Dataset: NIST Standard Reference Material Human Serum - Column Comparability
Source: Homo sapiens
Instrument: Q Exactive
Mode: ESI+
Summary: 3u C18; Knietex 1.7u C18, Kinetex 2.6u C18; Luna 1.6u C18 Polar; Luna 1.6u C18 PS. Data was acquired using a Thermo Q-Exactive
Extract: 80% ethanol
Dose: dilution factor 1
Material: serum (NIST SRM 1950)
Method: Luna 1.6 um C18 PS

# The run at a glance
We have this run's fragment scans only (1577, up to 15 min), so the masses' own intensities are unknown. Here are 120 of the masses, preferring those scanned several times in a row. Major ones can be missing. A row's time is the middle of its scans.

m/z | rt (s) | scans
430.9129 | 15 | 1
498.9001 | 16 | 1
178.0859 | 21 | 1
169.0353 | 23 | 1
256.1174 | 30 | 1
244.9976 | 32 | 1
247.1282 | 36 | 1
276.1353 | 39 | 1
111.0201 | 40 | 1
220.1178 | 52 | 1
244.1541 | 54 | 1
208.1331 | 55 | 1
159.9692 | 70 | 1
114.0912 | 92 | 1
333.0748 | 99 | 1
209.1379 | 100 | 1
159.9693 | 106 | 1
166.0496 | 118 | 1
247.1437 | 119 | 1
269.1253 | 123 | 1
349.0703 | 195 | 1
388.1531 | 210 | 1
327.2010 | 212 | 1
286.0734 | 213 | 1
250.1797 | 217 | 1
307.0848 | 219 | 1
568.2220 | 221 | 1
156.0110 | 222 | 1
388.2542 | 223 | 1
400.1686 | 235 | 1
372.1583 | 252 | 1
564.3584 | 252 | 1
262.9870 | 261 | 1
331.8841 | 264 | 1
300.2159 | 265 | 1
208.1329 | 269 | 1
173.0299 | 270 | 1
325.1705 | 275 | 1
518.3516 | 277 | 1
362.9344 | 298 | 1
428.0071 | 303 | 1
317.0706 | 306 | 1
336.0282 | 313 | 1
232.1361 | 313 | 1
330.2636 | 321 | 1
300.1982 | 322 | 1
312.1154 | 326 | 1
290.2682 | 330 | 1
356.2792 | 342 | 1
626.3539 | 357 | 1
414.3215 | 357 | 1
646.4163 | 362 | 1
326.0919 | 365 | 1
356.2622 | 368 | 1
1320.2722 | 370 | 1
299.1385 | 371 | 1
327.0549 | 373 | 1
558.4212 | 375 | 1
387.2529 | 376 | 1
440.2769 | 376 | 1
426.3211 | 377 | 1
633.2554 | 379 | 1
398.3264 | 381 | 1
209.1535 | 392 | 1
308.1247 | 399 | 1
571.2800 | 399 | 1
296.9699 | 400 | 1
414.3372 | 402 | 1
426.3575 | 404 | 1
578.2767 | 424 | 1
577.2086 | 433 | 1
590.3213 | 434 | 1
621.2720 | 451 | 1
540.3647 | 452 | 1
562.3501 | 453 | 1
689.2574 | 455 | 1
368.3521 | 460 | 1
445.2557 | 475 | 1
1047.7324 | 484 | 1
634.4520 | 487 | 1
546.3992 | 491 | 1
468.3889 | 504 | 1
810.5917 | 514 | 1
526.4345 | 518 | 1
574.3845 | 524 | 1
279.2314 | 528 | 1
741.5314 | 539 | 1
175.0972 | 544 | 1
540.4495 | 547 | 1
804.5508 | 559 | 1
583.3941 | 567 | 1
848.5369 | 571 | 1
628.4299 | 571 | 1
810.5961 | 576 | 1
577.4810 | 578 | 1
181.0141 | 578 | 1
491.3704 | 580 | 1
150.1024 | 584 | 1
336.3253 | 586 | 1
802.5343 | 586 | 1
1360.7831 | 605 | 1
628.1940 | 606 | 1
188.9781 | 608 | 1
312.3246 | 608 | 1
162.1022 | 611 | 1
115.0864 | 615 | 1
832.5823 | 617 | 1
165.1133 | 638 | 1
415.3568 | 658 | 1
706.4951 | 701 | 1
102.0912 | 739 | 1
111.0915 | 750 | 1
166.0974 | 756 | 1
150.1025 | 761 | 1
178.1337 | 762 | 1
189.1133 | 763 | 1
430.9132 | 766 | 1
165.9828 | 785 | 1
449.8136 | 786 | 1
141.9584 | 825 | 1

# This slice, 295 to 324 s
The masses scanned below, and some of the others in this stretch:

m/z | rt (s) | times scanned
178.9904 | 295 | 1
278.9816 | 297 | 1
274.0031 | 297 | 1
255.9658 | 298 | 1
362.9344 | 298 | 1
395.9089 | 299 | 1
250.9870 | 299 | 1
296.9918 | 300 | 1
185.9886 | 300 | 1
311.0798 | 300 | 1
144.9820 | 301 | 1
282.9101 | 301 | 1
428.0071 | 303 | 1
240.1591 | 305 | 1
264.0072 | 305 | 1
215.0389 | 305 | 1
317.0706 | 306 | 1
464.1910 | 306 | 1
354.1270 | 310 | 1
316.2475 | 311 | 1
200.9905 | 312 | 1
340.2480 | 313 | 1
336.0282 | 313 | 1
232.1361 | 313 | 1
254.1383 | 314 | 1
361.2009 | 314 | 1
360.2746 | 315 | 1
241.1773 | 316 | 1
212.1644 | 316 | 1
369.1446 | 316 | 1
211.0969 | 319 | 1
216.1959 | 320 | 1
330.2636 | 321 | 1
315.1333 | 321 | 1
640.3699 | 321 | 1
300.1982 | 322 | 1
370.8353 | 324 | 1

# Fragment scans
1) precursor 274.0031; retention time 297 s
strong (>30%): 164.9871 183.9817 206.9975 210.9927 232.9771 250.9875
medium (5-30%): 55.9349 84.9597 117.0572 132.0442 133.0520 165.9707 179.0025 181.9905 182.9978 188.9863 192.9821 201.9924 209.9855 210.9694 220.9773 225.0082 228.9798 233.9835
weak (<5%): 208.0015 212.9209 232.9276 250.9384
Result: Likely iron adduct ion: FeC11H10N2O3+. Confidence 0.86.

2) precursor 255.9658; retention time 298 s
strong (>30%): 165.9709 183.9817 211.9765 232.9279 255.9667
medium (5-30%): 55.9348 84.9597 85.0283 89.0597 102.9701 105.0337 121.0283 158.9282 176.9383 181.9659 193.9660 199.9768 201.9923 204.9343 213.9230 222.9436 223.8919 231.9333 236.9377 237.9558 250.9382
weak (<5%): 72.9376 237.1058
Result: Likely inorganic or metal-containing ion. Confidence 0.80.

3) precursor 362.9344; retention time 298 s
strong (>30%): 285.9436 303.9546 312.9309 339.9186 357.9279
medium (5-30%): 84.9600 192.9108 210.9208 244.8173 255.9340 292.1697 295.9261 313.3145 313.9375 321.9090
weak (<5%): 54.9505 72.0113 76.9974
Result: Likely inorganic or metal-containing ion. Confidence 0.80.

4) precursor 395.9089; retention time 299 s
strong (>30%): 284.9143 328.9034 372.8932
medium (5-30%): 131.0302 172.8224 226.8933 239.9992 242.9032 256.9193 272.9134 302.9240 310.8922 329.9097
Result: Likely inorganic or metal-containing ion. Confidence 0.80.

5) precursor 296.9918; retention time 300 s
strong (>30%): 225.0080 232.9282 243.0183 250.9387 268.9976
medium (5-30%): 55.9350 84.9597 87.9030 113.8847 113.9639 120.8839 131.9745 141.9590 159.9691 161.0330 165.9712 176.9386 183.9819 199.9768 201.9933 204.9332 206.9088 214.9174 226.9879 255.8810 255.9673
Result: Likely inorganic or metal-containing ion. Confidence 0.80.

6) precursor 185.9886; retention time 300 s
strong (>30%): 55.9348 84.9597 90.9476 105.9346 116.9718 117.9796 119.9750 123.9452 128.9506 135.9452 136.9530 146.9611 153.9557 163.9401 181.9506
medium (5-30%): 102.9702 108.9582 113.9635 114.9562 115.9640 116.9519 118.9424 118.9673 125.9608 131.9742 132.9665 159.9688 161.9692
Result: Likely inorganic or metal-containing ion. Confidence 0.80.

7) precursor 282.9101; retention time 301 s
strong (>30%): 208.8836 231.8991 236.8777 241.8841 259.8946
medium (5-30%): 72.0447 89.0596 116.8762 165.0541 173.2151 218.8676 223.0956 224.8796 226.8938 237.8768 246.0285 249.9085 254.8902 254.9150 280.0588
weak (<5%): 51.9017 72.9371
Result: Likely inorganic or metal-containing ion. Confidence 0.80.

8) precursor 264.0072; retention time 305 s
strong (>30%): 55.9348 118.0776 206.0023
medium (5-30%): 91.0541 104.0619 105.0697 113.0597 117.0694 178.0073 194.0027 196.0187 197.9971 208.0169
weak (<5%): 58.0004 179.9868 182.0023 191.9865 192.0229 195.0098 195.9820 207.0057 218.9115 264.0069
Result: Likely iron adduct ion: FeC11H12O4+. Confidence 0.73.

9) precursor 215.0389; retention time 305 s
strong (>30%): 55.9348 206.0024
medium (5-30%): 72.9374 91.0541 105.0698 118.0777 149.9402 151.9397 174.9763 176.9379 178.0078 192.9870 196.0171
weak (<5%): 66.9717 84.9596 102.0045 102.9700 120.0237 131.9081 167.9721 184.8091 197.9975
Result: Small ions: 105.0698 C8H9+, 91.0541 C7H7+.

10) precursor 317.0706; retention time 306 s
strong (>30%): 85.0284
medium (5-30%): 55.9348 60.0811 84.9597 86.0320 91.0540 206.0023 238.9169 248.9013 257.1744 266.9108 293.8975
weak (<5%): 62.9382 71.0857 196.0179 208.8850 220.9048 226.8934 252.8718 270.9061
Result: Small ions: 91.0540 C7H7+, 85.0284 C4H5O2+, 60.0811 C3H10N+. Commonly read as 85.0284 (the acylcarnitine marker), though other structures fit.

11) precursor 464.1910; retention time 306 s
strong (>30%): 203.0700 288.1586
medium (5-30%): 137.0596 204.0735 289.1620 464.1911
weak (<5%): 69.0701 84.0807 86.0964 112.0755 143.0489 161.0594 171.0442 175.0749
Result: Likely formula C23H29NO9 ([M+H]+, ion C23H30NO9+). Confidence 0.99. Likely class: Organooxygen compounds.
Structure candidates for C23H29NO9 [M+H]+, most likely first:
COc1cc(C=CC=CC(=O)N2CCCCC2)ccc1OC1OC(C(=O)O)C(O)C(O)C1O (in silico), p=21%
COc1ccc(C=CC=CC(=O)N2CCCCC2)cc1OC1OC(C(=O)O)C(O)C(O)C1O (in silico), p=3%
something else, p=76%
Peak assignments:
m/z 137.0596 C8H9O2+
m/z 203.0700 C12H11O3+
m/z 288.1586 C17H22NO3+
m/z 464.1911 C23H30NO9+ (precursor)

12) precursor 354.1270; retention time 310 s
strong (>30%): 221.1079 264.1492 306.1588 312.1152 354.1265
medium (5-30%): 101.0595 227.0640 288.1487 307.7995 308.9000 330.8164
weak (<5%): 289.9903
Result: Ranked ion formulas (unconfirmed): C19H20N3O2S+, score 0.86. If right, neutral C19H19N3O2S, [M+H]+. If C19H20N3O2S+: assigned product ions: 312.1152 C17H18N3OS+, 306.1588 C19H20N3O+, 288.1487 C19H18N3+, 264.1492 C17H18N3+, 227.0640 C13H11N2S+, 221.1079 C15H13N2+, 101.0595 C5H9O2+.

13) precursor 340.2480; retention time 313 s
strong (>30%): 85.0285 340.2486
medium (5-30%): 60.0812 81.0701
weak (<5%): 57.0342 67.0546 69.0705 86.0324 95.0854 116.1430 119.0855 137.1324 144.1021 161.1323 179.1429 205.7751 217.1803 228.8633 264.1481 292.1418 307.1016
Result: Probably CAR 12:2, C19H33NO4, as [M+H]+. Confidence 0.80.
Peak assignments:
m/z 60.0812 C3H10N+
m/z 81.0701 C6H9+
m/z 85.0285 C4H5O2+
m/z 95.0854 C7H11+
m/z 161.1323 C12H17+
m/z 340.2486 C19H34NO4+ (precursor)

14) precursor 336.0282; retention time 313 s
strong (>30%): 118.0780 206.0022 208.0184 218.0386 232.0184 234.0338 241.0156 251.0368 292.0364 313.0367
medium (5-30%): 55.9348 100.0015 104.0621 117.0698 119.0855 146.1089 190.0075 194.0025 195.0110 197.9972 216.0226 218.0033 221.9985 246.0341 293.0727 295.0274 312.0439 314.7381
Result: Ranked ion formulas (unconfirmed): C13H10N3O6S+, score 0.66. If right, neutral C13H9N3O6S, [M+H]+. If C13H10N3O6S+: fragment formulas: 246.0341 C11H8N3O2S+, 241.0156 C10H9O5S+, 234.0338 C10H8N3O2S+, 218.0386 C10H8N3OS+, 216.0226 C10H6N3OS+, 197.9972 C6H4N3O3S+, 195.0110 C9H7O3S+, 194.0025 C7H4N3O2S+.

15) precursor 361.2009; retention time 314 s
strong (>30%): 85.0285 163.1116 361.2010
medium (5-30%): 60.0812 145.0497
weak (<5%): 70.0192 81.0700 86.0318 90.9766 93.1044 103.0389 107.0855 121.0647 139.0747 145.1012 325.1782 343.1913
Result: Tentative composition C21H29O5+. Confidence 0.66.
Structure candidates for C21H28O5 [M+H]+, most likely first:
Cortisone, CC12CCC(=O)C=C1CCC1C2C(=O)CC2(C)C1CCC2(O)C(=O)CO, p=23%
something else, p=77%
Peak assignments:
m/z 85.0285 C4H5O2+
m/z 145.0497 C6H9O4+
m/z 163.1116 C11H15O+
m/z 361.2010 C21H29O5+ (precursor)

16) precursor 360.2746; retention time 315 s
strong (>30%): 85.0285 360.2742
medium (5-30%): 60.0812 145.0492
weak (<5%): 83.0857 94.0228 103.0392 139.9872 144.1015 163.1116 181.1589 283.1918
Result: Fragments are those of a acylcarnitine. Mass fits CAR 12:0;O, C19H37NO5, as [M+H]+.
Peak assignments:
m/z 60.0812 C3H10N+
m/z 85.0285 C4H5O2+
m/z 144.1015 C7H14NO2+
m/z 145.0492 C6H9O4+
m/z 360.2742 C19H38NO5+ (precursor)

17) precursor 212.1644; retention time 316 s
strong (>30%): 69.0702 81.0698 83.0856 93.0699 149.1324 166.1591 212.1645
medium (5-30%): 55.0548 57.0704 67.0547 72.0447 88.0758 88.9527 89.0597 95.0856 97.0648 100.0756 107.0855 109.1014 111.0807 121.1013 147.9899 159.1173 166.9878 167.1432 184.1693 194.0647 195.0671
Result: The ion is C12H22NO2+. Confidence 1.00.
Structure candidates, most likely first:
azacyclotridecane-2,13-dione, O=C1CCCCCCCCCCC(=O)N1 as [M+H]+, p=16%
12-amino-12-oxododecanoic acid, NC(=O)CCCCCCCCCCC(=O)O as [M+H-H2O]+ (in silico), p=9%
something else, p=75%
Peak assignments:
m/z 55.0548 C4H7+
m/z 57.0704 C4H9+
m/z 67.0547 C5H7+
m/z 69.0702 C5H9+
m/z 72.0447 C3H6NO+
m/z 81.0698 C6H9+
m/z 83.0856 C6H11+
m/z 88.0758 C4H10NO+
m/z 93.0699 C7H9+
m/z 95.0856 C7H11+
m/z 97.0648 C6H9O+
m/z 100.0756 C5H10NO+
m/z 107.0855 C8H11+
m/z 109.1014 C8H13+
m/z 111.0807 C7H11O+
m/z 121.1013 C9H13+ (loss of C3H9NO2)
m/z 149.1324 C11H17+ (loss of CH5NO2)
m/z 159.1173 C12H15+ (loss of 2 H2O + NH3)
m/z 166.1591 C11H20N+ (loss of CH2O2)
m/z 167.1432 C11H19O+ (loss of CH3NO)
m/z 184.1693 C11H22NO+ (loss of CO)
m/z 212.1645 C12H22NO2+ (precursor)

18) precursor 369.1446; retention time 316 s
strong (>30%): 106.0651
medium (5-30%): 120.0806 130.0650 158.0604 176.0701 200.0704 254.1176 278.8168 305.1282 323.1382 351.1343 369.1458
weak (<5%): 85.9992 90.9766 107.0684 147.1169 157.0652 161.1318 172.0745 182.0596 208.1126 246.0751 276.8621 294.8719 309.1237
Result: Likely formula C20H20N2O5 ([M+H]+, ion C20H21N2O5+). Confidence 0.99. Likely class: Carboxylic acids and derivatives.
Structure candidates for C20H20N2O5 [M+H]+, most likely first:
O=C(O)CC(N=Cc1ccccc1)C(=O)NC(Cc1ccccc1)C(=O)O (in silico), p=13%
O=C(O)CC1NC(c2ccccc2)N(C(Cc2ccccc2)C(=O)O)C1=O (in silico), p=5%
something else, p=82%
Peak assignments:
m/z 106.0651 C7H8N+
m/z 120.0806 C8H10N+
m/z 130.0650 C9H8N+
m/z 158.0604 C10H8NO+
m/z 176.0701 C10H10NO2+
m/z 200.0704 C12H10NO2+
m/z 208.1126 C15H14N+
m/z 254.1176 C16H16NO2+
m/z 305.1282 C19H17N2O2+ (loss of CH2O2 + H2O)
m/z 309.1237 C18H17N2O3+ (loss of C2H4O2)
m/z 323.1382 C19H19N2O3+ (loss of CH2O2)
m/z 351.1343 C20H19N2O4+ (loss of H2O)
m/z 369.1458 C20H21N2O5+ (precursor)

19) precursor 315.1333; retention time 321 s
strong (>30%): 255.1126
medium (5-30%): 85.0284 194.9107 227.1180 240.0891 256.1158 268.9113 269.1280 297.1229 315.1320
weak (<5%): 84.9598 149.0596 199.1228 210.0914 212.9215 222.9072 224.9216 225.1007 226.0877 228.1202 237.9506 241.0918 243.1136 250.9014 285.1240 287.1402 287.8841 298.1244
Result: Likely formula C17H18N2O4 ([M+H]+, ion C17H19N2O4+). Confidence 0.95.
Peak assignments:
m/z 85.0284 C4H5O2+
m/z 149.0596 C9H9O2+
m/z 227.1180 C14H15N2O+ (loss of C3H4O3)
m/z 240.0891 C14H12N2O2+•
m/z 255.1126 C15H15N2O2+ (loss of C2H4O2)
m/z 269.1280 C16H17N2O2+ (loss of CH2O2)
m/z 297.1229 C17H17N2O3+ (loss of H2O)
m/z 315.1320 C17H19N2O4+ (precursor)

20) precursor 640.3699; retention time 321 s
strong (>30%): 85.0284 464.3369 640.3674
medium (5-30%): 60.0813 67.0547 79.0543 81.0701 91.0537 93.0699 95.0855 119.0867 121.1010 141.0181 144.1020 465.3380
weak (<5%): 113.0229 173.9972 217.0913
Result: Likely formula C33H53NO11 ([M+H]+, ion C33H54NO11+). This scan alone may not settle the call. Confidence 0.80.
Structure candidates for C33H53NO11 [M+H]+, most likely first:
C[N+](C)(C)CC(CC(=O)[O-])OC(=O)CCCC=CCC=CCC=CCC=CCCCCCOC1OC(C(=O)O)C(O)C(O)C1O (in silico), p=10%
something else, p=90%
Peak assignments:
m/z 60.0813 C3H10N+
m/z 67.0547 C5H7+
m/z 79.0543 C6H7+
m/z 81.0701 C6H9+
m/z 85.0284 C4H5O2+
m/z 91.0537 C7H7+
m/z 93.0699 C7H9+
m/z 95.0855 C7H11+
m/z 113.0229 C5H5O3+
m/z 121.1010 C9H13+
m/z 141.0181 C6H5O4+
m/z 144.1020 C7H14NO2+
m/z 464.3369 C27H46NO5+
m/z 640.3674 C33H54NO11+ (precursor)

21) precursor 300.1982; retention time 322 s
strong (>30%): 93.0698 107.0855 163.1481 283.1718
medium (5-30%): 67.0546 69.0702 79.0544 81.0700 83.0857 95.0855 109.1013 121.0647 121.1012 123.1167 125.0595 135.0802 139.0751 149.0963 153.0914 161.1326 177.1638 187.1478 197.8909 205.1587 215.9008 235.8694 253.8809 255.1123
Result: The ion is C16H30NO2S+. Confidence 0.93.
Peak assignments:
m/z 67.0546 C5H7+
m/z 69.0702 C5H9+
m/z 79.0544 C6H7+
m/z 81.0700 C6H9+
m/z 83.0857 C6H11+
m/z 93.0698 C7H9+
m/z 95.0855 C7H11+
m/z 107.0855 C8H11+
m/z 109.1013 C8H13+
m/z 121.0647 C8H9O+
m/z 121.1012 C9H13+
m/z 123.1167 C9H15+
m/z 125.0595 C7H9O2+
m/z 135.0802 C9H11O+
m/z 139.0751 C8H11O2+
m/z 149.0963 C10H13O+
m/z 153.0914 C9H13O2+
m/z 161.1326 C12H17+
m/z 163.1481 C12H19+
m/z 177.1638 C13H21+
m/z 187.1478 C14H19+
m/z 205.1587 C14H21O+
m/z 283.1718 C16H27O2S+ (loss of NH3)

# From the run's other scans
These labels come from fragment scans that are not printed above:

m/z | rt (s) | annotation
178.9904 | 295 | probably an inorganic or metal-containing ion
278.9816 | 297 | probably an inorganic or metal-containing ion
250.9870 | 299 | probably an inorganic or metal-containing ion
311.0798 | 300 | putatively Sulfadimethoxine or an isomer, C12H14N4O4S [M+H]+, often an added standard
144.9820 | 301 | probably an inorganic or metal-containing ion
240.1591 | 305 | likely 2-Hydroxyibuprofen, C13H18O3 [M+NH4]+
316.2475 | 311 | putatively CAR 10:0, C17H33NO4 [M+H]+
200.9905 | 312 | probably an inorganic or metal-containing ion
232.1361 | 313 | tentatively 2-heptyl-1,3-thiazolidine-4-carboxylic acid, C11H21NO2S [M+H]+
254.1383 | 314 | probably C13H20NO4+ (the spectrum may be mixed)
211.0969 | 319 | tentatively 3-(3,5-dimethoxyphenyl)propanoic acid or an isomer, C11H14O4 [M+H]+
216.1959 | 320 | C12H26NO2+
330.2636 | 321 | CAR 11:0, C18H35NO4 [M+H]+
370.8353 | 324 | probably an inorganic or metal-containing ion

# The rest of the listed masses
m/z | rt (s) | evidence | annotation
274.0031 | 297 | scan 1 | probably an iron adduct ion
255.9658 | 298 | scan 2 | probably an inorganic or metal-containing ion
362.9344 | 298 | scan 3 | probably an inorganic or metal-containing ion
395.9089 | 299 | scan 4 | probably an inorganic or metal-containing ion
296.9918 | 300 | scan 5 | probably an inorganic or metal-containing ion
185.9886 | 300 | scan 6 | probably an inorganic or metal-containing ion
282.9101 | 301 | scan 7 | probably an inorganic or metal-containing ion
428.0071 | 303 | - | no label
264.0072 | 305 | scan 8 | probably an iron adduct ion
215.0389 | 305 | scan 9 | no label
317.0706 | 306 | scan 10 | no label
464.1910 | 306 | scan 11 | probably C23H29NO9 [M+H]+
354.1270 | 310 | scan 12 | no label
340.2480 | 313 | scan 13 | likely CAR 12:2, C19H33NO4 [M+H]+
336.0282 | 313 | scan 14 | no label
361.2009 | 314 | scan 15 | tentatively C21H29O5+
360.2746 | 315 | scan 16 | CAR 12:0;O, C19H37NO5 [M+H]+
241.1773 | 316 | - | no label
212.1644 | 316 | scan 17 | C12H22NO2+
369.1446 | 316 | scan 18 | probably C20H20N2O5 [M+H]+
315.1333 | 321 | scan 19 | probably C17H18N2O4 [M+H]+
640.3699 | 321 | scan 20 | probably C33H53NO11 [M+H]+
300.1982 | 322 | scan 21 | C16H30NO2S+